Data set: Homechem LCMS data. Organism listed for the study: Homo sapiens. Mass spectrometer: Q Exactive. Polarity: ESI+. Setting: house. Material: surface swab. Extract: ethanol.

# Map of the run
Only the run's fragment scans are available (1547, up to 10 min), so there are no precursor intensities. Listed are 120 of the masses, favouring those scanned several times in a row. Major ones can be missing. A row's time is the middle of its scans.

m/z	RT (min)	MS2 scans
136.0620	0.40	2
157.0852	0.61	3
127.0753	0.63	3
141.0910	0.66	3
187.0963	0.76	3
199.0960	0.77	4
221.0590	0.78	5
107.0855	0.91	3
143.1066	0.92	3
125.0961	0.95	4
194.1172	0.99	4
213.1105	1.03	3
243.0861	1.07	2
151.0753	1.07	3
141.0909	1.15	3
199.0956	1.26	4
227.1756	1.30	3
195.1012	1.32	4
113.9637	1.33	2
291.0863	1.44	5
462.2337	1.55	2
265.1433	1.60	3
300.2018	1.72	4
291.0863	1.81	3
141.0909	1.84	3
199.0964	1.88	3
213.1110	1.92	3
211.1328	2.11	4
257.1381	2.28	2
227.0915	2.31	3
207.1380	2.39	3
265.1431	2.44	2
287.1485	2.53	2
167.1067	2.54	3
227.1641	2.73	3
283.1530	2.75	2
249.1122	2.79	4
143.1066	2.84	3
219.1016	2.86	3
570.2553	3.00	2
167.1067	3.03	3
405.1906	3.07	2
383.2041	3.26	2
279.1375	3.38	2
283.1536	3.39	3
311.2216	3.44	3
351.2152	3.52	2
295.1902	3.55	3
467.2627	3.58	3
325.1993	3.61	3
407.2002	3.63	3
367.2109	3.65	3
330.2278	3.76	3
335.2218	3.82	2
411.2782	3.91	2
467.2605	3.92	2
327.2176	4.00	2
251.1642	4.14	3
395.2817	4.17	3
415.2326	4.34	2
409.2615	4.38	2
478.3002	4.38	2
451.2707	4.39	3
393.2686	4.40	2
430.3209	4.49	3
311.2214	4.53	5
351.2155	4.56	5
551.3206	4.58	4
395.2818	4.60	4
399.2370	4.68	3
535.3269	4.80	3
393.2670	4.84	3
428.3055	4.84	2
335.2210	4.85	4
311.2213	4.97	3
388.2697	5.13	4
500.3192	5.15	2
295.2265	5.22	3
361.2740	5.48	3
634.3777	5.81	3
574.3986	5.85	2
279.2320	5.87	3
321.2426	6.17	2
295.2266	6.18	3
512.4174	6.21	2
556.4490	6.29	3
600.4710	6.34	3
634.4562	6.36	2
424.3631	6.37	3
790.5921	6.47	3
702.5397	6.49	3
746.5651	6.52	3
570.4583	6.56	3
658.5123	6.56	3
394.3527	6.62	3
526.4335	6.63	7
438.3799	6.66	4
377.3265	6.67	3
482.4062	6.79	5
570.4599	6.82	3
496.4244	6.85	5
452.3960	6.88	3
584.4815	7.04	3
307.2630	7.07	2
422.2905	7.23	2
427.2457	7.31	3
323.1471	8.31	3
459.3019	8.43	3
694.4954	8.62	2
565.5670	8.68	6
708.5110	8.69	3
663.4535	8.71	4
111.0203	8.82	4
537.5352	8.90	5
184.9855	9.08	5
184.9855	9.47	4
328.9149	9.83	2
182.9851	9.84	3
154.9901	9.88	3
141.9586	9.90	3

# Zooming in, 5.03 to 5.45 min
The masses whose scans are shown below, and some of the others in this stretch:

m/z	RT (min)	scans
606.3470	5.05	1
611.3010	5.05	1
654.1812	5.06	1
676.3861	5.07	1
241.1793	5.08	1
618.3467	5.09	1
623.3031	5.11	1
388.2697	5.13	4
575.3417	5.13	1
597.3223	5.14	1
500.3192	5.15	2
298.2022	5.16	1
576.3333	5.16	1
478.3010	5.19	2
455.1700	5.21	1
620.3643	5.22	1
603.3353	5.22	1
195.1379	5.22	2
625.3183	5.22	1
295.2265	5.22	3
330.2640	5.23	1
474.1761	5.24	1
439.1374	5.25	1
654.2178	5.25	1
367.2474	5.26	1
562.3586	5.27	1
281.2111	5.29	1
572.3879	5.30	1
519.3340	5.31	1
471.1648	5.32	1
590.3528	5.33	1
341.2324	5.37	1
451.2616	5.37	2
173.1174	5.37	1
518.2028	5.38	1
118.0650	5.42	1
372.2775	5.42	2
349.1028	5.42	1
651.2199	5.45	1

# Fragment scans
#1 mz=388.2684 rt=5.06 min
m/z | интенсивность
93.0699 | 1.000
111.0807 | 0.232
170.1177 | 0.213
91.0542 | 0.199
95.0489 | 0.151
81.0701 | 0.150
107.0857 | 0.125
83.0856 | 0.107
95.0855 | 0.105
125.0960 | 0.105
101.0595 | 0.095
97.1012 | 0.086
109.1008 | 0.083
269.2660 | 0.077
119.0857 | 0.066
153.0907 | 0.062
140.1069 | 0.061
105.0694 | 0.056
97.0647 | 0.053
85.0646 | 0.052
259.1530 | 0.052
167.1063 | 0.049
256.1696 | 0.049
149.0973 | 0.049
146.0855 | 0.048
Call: Tentative composition C20H38NO6+. A better scan would help confirm this.
Assigned peaks: 81.0701: C6H9+ | 83.0856: C6H11+ | 85.0646: C5H9O+ | 91.0542: C7H7+ | 93.0699: C7H9+ | 95.0489: C6H7O+ | 95.0855: C7H11+ | 97.0647: C6H9O+ | 97.1012: C7H13+ | 101.0595: C5H9O2+ | 105.0694: C8H9+ | 107.0857: C8H11+ | 109.1008: C8H13+ | 111.0807: C7H11O+ | 119.0857: C9H11+ | 140.1069: C8H14NO+ | 153.0907: C9H13O2+ | 167.1063: C10H15O2+ | 170.1177: C9H16NO2+ | 256.1696: C17H22NO+ | 259.1530: C13H23O5+

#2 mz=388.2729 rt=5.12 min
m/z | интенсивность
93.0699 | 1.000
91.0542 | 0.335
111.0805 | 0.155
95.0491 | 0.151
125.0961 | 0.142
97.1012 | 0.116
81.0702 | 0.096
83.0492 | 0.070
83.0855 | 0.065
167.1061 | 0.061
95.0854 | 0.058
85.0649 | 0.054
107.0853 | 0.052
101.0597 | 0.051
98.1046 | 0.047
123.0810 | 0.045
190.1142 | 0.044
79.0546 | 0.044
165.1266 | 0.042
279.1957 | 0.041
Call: Fragments with one fitting formula: 111.0805 C7H11O+, 107.0853 C8H11+, 101.0597 C5H9O2+, 97.1012 C7H13+, 95.0854 C7H11+, 95.0491 C6H7O+, 93.0699 C7H9+, 91.0542 C7H7+, 85.0649 C5H9O+, 83.0855 C6H11+, 83.0492 C5H7O+, 81.0702 C6H9+. Possible markers: 91.0542 (benzyl or tropylium). No formula scored well. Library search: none.

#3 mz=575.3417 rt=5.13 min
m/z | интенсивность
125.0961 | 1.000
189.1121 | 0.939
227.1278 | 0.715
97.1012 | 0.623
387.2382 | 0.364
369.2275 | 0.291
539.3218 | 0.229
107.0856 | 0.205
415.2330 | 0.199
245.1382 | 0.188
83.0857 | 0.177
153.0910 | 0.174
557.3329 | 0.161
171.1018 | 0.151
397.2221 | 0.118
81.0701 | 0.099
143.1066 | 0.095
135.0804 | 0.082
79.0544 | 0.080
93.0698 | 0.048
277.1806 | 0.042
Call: Tentative composition C29H51O11+.
Assigned peaks: 79.0544: C6H7+ | 81.0701: C6H9+ | 83.0857: C6H11+ | 93.0698: C7H9+ | 97.1012: C7H13+ | 107.0856: C8H11+ | 143.1066: C8H15O2+ | 153.0910: C9H13O2+ | 171.1018: C9H15O3+ | 189.1121: C9H17O4+ | 227.1278: C12H19O4+ | 245.1382: C12H21O5+ | 277.1806: C17H25O3+ | 369.2275: C20H33O6+ | 387.2382: C20H35O7+ | 397.2221: C21H33O7+ | 415.2330: C21H35O8+ | 539.3218: C29H47O9+ | 557.3329: C29H49O10+

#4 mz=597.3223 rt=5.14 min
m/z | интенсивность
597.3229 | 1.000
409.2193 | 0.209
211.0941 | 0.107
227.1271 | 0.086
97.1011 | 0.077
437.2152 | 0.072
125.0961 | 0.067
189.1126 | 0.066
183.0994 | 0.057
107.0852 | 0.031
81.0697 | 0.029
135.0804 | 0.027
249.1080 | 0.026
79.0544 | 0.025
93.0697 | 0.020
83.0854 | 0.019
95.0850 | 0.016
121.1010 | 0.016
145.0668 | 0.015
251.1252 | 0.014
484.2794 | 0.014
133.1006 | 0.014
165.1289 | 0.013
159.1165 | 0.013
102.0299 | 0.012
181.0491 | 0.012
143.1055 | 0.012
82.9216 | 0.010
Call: Tentative composition C29H50NaO11+.
Assigned peaks: 79.0544: C6H7+ | 81.0697: C6H9+ | 83.0854: C6H11+ | 93.0697: C7H9+ | 95.0850: C7H11+ | 97.1011: C7H13+ | 107.0852: C8H11+ | 133.1006: C10H13+ | 159.1165: C12H15+ | 181.0491: C9H9O4+ | 183.0994: C8H16NaO3+ | 189.1126: C9H17O4+ | 211.0941: C9H16NaO4+ | 227.1271: C12H19O4+ | 251.1252: C12H20NaO4+ | 409.2193: C20H34NaO7+ | 437.2152: C21H34NaO8+ | 597.3229: C29H50NaO11+ (precursor)

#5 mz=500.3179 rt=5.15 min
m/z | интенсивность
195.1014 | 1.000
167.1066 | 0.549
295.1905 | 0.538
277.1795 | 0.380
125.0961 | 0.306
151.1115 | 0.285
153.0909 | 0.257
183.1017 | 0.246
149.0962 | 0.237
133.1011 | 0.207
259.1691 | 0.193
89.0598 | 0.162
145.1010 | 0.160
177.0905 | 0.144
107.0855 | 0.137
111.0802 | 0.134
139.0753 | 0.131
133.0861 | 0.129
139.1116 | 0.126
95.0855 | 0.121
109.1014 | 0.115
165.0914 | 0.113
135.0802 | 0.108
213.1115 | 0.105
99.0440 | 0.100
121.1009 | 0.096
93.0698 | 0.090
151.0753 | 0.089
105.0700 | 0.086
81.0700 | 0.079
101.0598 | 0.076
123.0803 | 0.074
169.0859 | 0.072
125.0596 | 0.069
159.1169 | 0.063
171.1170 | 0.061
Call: Fragments with one fitting formula: 171.1170 C13H15+, 165.0914 C10H13O2+, 159.1169 C12H15+, 149.0962 C10H13O+, 145.1010 C11H13+, 139.1116 C9H15O+, 133.1011 C10H13+, 133.0861 C6H13O3+, 125.0596 C7H9O2+, 109.1014 C8H13+, 107.0855 C8H11+, 105.0700 C8H9+, 101.0598 C5H9O2+, 99.0440 C5H7O2+, 95.0855 C7H11+, 93.0698 C7H9+, 89.0598 C4H9O2+, 81.0700 C6H9+. Possible markers: 89.0598 (polyethylene glycol unit). No formula scored well. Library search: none.

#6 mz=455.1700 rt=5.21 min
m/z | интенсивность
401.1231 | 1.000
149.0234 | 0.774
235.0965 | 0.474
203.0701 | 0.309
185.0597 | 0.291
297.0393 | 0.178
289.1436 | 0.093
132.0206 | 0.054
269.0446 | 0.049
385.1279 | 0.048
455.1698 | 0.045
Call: Likely formula C25H26O8 ([M+H]+, ion C25H27O8+).
Candidates for C25H26O8 [M+H]+, with the chance of each: O=C1OCCCCCOC(=O)c2ccc(cc2)C(=O)OCCCCOC(=O)c2ccc1cc2 (in silico) (0.16) | none of these (0.84)
Assigned peaks: 149.0234: C8H5O3+ | 185.0597: C12H9O2+ | 203.0701: C12H11O3+ | 235.0965: C13H15O4+ | 269.0446: C15H9O5+ | 289.1436: C17H21O4+ | 297.0393: C16H9O6+ | 385.1279: C21H21O7+ | 401.1231: C21H21O8+ | 455.1698: C25H27O8+ (precursor)

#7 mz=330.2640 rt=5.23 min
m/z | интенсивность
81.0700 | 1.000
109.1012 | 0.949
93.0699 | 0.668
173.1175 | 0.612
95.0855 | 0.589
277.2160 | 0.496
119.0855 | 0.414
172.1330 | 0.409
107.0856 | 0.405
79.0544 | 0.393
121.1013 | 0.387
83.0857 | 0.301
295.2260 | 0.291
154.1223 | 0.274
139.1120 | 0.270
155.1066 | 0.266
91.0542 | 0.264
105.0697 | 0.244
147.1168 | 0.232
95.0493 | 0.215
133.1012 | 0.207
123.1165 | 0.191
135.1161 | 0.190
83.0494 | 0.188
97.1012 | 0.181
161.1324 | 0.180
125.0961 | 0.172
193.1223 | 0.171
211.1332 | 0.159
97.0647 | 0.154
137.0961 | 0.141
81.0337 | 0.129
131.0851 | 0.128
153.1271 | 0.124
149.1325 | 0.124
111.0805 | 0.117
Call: The ion is C18H36NO4+.
Assigned peaks: 79.0544: C6H7+ | 81.0337: C5H5O+ | 81.0700: C6H9+ | 83.0494: C5H7O+ | 83.0857: C6H11+ | 91.0542: C7H7+ | 93.0699: C7H9+ | 95.0493: C6H7O+ | 95.0855: C7H11+ | 97.0647: C6H9O+ | 97.1012: C7H13+ | 105.0697: C8H9+ | 107.0856: C8H11+ | 109.1012: C8H13+ | 111.0805: C7H11O+ | 119.0855: C9H11+ | 123.1165: C9H15+ | 131.0851: C10H11+ | 133.1012: C10H13+ | 135.1161: C10H15+ | 137.0961: C9H13O+ | 139.1120: C9H15O+ | 147.1168: C11H15+ | 149.1325: C11H17+ | 153.1271: C10H17O+ | 154.1223: C9H16NO+ | 155.1066: C9H15O2+ | 161.1324: C12H17+ | 172.1330: C9H18NO2+ | 173.1175: C9H17O3+ | 277.2160: C18H29O2+ | 295.2260: C18H31O3+

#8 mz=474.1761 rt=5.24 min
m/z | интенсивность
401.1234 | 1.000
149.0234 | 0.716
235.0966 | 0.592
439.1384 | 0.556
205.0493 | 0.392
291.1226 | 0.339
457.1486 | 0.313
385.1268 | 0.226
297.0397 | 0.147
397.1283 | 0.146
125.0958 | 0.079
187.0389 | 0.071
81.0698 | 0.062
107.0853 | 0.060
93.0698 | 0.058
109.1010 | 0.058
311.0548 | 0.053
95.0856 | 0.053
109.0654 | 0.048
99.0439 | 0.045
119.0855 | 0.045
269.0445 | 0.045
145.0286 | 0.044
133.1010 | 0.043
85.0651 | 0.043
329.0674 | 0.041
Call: Tentative composition C24H28NO9+.
Assigned peaks: 81.0698: C6H9+ | 85.0651: C5H9O+ | 93.0698: C7H9+ | 95.0856: C7H11+ | 99.0439: C5H7O2+ | 107.0853: C8H11+ | 109.0654: C7H9O+ | 109.1010: C8H13+ | 119.0855: C9H11+ | 133.1010: C10H13+ | 145.0286: C9H5O2+ | 149.0234: C8H5O3+ | 187.0389: C11H7O3+ | 205.0493: C11H9O4+ | 235.0966: C13H15O4+ | 269.0445: C15H9O5+ | 291.1226: C16H19O5+ | 297.0397: C16H9O6+ | 311.0548: C17H11O6+ | 385.1268: C21H21O7+ | 397.1283: C22H21O7+ | 401.1234: C21H21O8+ | 439.1384: C24H23O8+ | 457.1486: C24H25O9+

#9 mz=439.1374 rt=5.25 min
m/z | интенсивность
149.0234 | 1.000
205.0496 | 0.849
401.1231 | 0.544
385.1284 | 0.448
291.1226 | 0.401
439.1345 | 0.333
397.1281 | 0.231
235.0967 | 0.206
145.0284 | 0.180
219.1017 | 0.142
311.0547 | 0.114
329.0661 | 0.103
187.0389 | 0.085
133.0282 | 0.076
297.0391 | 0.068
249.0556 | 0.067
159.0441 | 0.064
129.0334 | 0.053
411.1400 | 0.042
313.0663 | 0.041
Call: Neutral losses: C2H2O to 397.1281. Candidate ion formulas, none certain: C24H23O8+ 0.77; C22H24NaO8+ 0.09. Assuming C24H23O8+: fragment formulas: 401.1231 C21H21O8+, 397.1281 C22H21O7+, 385.1284 C21H21O7+, 329.0661 C17H13O7+, 311.0547 C17H11O6+, 297.0391 C16H9O6+, 291.1226 C16H19O5+, 249.0556 C16H9O3+, 235.0967 C13H15O4+, 219.1017 C13H15O3+, 205.0496 C11H9O4+, 187.0389 C11H7O3+, 159.0441 C10H7O2+, 149.0234 C8H5O3+, 145.0284 C9H5O2+, 133.0282 C8H5O2+, 129.0334 C9H5O+. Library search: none.

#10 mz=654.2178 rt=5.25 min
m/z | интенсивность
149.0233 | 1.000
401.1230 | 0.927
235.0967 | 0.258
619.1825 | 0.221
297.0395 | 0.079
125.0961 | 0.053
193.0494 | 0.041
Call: Neutral losses: H2O + NH3 to 619.1825. Candidate ion formulas, none certain: C33H36NO13+ 0.43; C37H38NO6P2+ 0.17. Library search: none.

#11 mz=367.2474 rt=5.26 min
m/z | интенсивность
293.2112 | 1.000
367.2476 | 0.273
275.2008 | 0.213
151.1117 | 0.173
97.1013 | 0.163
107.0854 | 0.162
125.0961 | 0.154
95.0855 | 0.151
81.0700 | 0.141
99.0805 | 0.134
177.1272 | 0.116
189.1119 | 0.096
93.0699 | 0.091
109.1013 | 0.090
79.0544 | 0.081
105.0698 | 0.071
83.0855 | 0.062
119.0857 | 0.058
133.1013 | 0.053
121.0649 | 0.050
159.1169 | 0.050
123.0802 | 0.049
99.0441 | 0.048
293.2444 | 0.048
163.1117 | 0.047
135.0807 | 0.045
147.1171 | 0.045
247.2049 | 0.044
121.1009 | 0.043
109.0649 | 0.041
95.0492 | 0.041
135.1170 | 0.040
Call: Tentative composition C21H35O5+.
Assigned peaks: 79.0544: C6H7+ | 81.0700: C6H9+ | 83.0855: C6H11+ | 93.0699: C7H9+ | 95.0492: C6H7O+ | 95.0855: C7H11+ | 97.1013: C7H13+ | 99.0441: C5H7O2+ | 99.0805: C6H11O+ | 105.0698: C8H9+ | 107.0854: C8H11+ | 109.0649: C7H9O+ | 109.1013: C8H13+ | 119.0857: C9H11+ | 121.0649: C8H9O+ | 133.1013: C10H13+ | 135.1170: C10H15+ | 147.1171: C11H15+ | 151.1117: C10H15O+ | 159.1169: C12H15+ | 163.1117: C11H15O+ | 177.1272: C12H17O+ | 189.1119: C9H17O4+ | 247.2049: C17H27O+ | 275.2008: C18H27O2+ | 293.2112: C18H29O3+ | 367.2476: C21H35O5+ (precursor)

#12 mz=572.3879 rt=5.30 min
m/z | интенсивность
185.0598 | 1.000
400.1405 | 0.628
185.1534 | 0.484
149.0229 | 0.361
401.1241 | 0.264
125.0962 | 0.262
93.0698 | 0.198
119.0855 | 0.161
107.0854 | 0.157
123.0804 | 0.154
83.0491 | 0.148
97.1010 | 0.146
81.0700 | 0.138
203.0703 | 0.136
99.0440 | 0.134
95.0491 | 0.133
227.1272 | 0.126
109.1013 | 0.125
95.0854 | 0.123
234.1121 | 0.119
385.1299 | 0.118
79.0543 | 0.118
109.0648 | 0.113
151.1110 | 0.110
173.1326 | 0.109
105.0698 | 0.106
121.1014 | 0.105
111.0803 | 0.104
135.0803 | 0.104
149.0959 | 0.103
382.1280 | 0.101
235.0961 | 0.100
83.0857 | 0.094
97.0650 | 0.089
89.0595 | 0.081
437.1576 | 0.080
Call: Fragments with one fitting formula: 173.1326 C13H17+, 149.0959 C10H13O+, 119.0855 C9H11+, 111.0803 C7H11O+, 109.1013 C8H13+, 109.0648 C7H9O+, 107.0854 C8H11+, 105.0698 C8H9+, 99.0440 C5H7O2+, 97.1010 C7H13+, 97.0650 C6H9O+, 95.0854 C7H11+, 95.0491 C6H7O+, 93.0698 C7H9+, 89.0595 C4H9O2+, 83.0857 C6H11+, 83.0491 C5H7O+, 81.0700 C6H9+, 79.0543 C6H7+. No formula scored well. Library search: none.

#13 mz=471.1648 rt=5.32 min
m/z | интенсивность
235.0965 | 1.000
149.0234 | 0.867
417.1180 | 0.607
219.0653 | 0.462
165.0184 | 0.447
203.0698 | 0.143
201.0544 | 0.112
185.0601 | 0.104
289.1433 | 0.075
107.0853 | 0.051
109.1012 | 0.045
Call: Tentative composition C25H27O9+.
Assigned peaks: 107.0853: C8H11+ | 109.1012: C8H13+ | 149.0234: C8H5O3+ | 165.0184: C8H5O4+ | 185.0601: C12H9O2+ | 201.0544: C12H9O3+ | 203.0698: C12H11O3+ | 219.0653: C12H11O4+ | 235.0965: C13H15O4+ | 289.1433: C17H21O4+ | 417.1180: C21H21O9+

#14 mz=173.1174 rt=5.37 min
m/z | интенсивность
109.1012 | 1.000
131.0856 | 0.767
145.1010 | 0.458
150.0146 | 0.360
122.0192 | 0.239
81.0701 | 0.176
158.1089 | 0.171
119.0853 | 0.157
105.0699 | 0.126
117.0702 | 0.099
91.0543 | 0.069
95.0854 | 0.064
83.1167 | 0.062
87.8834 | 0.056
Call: Tentative composition C9H17O3+. Possibly formed in the source.

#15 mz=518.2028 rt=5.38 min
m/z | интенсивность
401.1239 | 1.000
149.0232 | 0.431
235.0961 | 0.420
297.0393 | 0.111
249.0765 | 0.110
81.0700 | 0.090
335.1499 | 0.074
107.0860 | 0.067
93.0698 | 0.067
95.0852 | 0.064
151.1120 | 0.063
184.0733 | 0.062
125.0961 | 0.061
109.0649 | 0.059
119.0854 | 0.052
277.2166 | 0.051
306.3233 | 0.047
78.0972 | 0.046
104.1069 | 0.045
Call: Candidate ion formulas, none certain: C26H32NO10+ 0.75. Assuming C26H32NO10+: assigned product ions: 401.1239 C21H21O8+, 335.1499 C18H23O6+, 297.0393 C16H9O6+, 249.0765 C13H13O5+, 235.0961 C13H15O4+, 151.1120 C10H15O+, 149.0232 C8H5O3+, 119.0854 C9H11+, 109.0649 C7H9O+, 107.0860 C8H11+, 95.0852 C7H11+, 93.0698 C7H9+, 81.0700 C6H9+. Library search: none.

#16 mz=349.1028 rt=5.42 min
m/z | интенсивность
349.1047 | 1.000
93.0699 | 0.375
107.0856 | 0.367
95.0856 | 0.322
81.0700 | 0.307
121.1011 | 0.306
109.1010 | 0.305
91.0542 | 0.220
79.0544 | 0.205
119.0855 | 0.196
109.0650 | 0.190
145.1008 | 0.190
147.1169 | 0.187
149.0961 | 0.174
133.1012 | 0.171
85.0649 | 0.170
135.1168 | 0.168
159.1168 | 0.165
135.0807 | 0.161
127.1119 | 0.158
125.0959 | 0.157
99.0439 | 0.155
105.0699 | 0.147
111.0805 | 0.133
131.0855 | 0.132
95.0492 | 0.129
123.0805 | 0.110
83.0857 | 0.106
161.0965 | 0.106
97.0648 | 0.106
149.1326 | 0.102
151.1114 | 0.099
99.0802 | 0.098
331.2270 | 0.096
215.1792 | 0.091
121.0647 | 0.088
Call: Fragments with one fitting formula: 159.1168 C12H15+, 149.0961 C10H13O+, 147.1169 C11H15+, 145.1008 C11H13+, 135.1168 C10H15+, 133.1012 C10H13+, 131.0855 C10H11+, 127.1119 C8H15O+, 121.0647 C8H9O+, 119.0855 C9H11+, 111.0805 C7H11O+, 109.1010 C8H13+, 109.0650 C7H9O+, 107.0856 C8H11+, 105.0699 C8H9+, 99.0802 C6H11O+, 99.0439 C5H7O2+, 97.0648 C6H9O+, 95.0856 C7H11+, 95.0492 C6H7O+, 93.0699 C7H9+, 91.0542 C7H7+, 85.0649 C5H9O+, 83.0857 C6H11+, 81.0700 C6H9+, 79.0544 C6H7+. Possible markers: 91.0542 (benzyl or tropylium). No formula scored well. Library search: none.

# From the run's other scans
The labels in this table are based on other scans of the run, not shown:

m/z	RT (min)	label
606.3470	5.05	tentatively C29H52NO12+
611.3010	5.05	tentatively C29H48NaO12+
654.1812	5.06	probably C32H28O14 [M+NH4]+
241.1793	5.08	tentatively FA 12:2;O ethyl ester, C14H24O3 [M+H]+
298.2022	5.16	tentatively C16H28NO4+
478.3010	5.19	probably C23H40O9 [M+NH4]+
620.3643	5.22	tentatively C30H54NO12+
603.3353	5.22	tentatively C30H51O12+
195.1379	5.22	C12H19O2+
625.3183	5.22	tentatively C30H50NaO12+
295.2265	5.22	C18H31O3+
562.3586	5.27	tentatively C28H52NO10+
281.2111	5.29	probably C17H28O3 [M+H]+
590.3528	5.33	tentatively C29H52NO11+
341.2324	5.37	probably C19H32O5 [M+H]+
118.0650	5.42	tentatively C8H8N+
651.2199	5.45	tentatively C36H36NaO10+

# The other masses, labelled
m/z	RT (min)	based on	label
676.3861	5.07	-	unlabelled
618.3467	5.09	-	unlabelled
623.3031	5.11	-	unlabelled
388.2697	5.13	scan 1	tentatively C20H38NO6+
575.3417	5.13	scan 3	tentatively C29H51O11+
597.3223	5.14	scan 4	tentatively C29H50NaO11+
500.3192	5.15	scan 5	unlabelled
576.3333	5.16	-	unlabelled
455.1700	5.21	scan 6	probably C25H26O8 [M+H]+
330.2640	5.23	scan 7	C18H36NO4+
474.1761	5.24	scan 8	tentatively C24H28NO9+
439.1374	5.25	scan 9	unlabelled
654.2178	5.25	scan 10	unlabelled
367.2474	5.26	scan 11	tentatively C21H35O5+
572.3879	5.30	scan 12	unlabelled
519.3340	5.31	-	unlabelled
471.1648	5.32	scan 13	tentatively C25H27O9+
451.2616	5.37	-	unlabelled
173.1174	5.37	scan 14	tentatively C9H17O3+
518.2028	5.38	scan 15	unlabelled
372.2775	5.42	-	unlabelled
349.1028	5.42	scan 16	unlabelled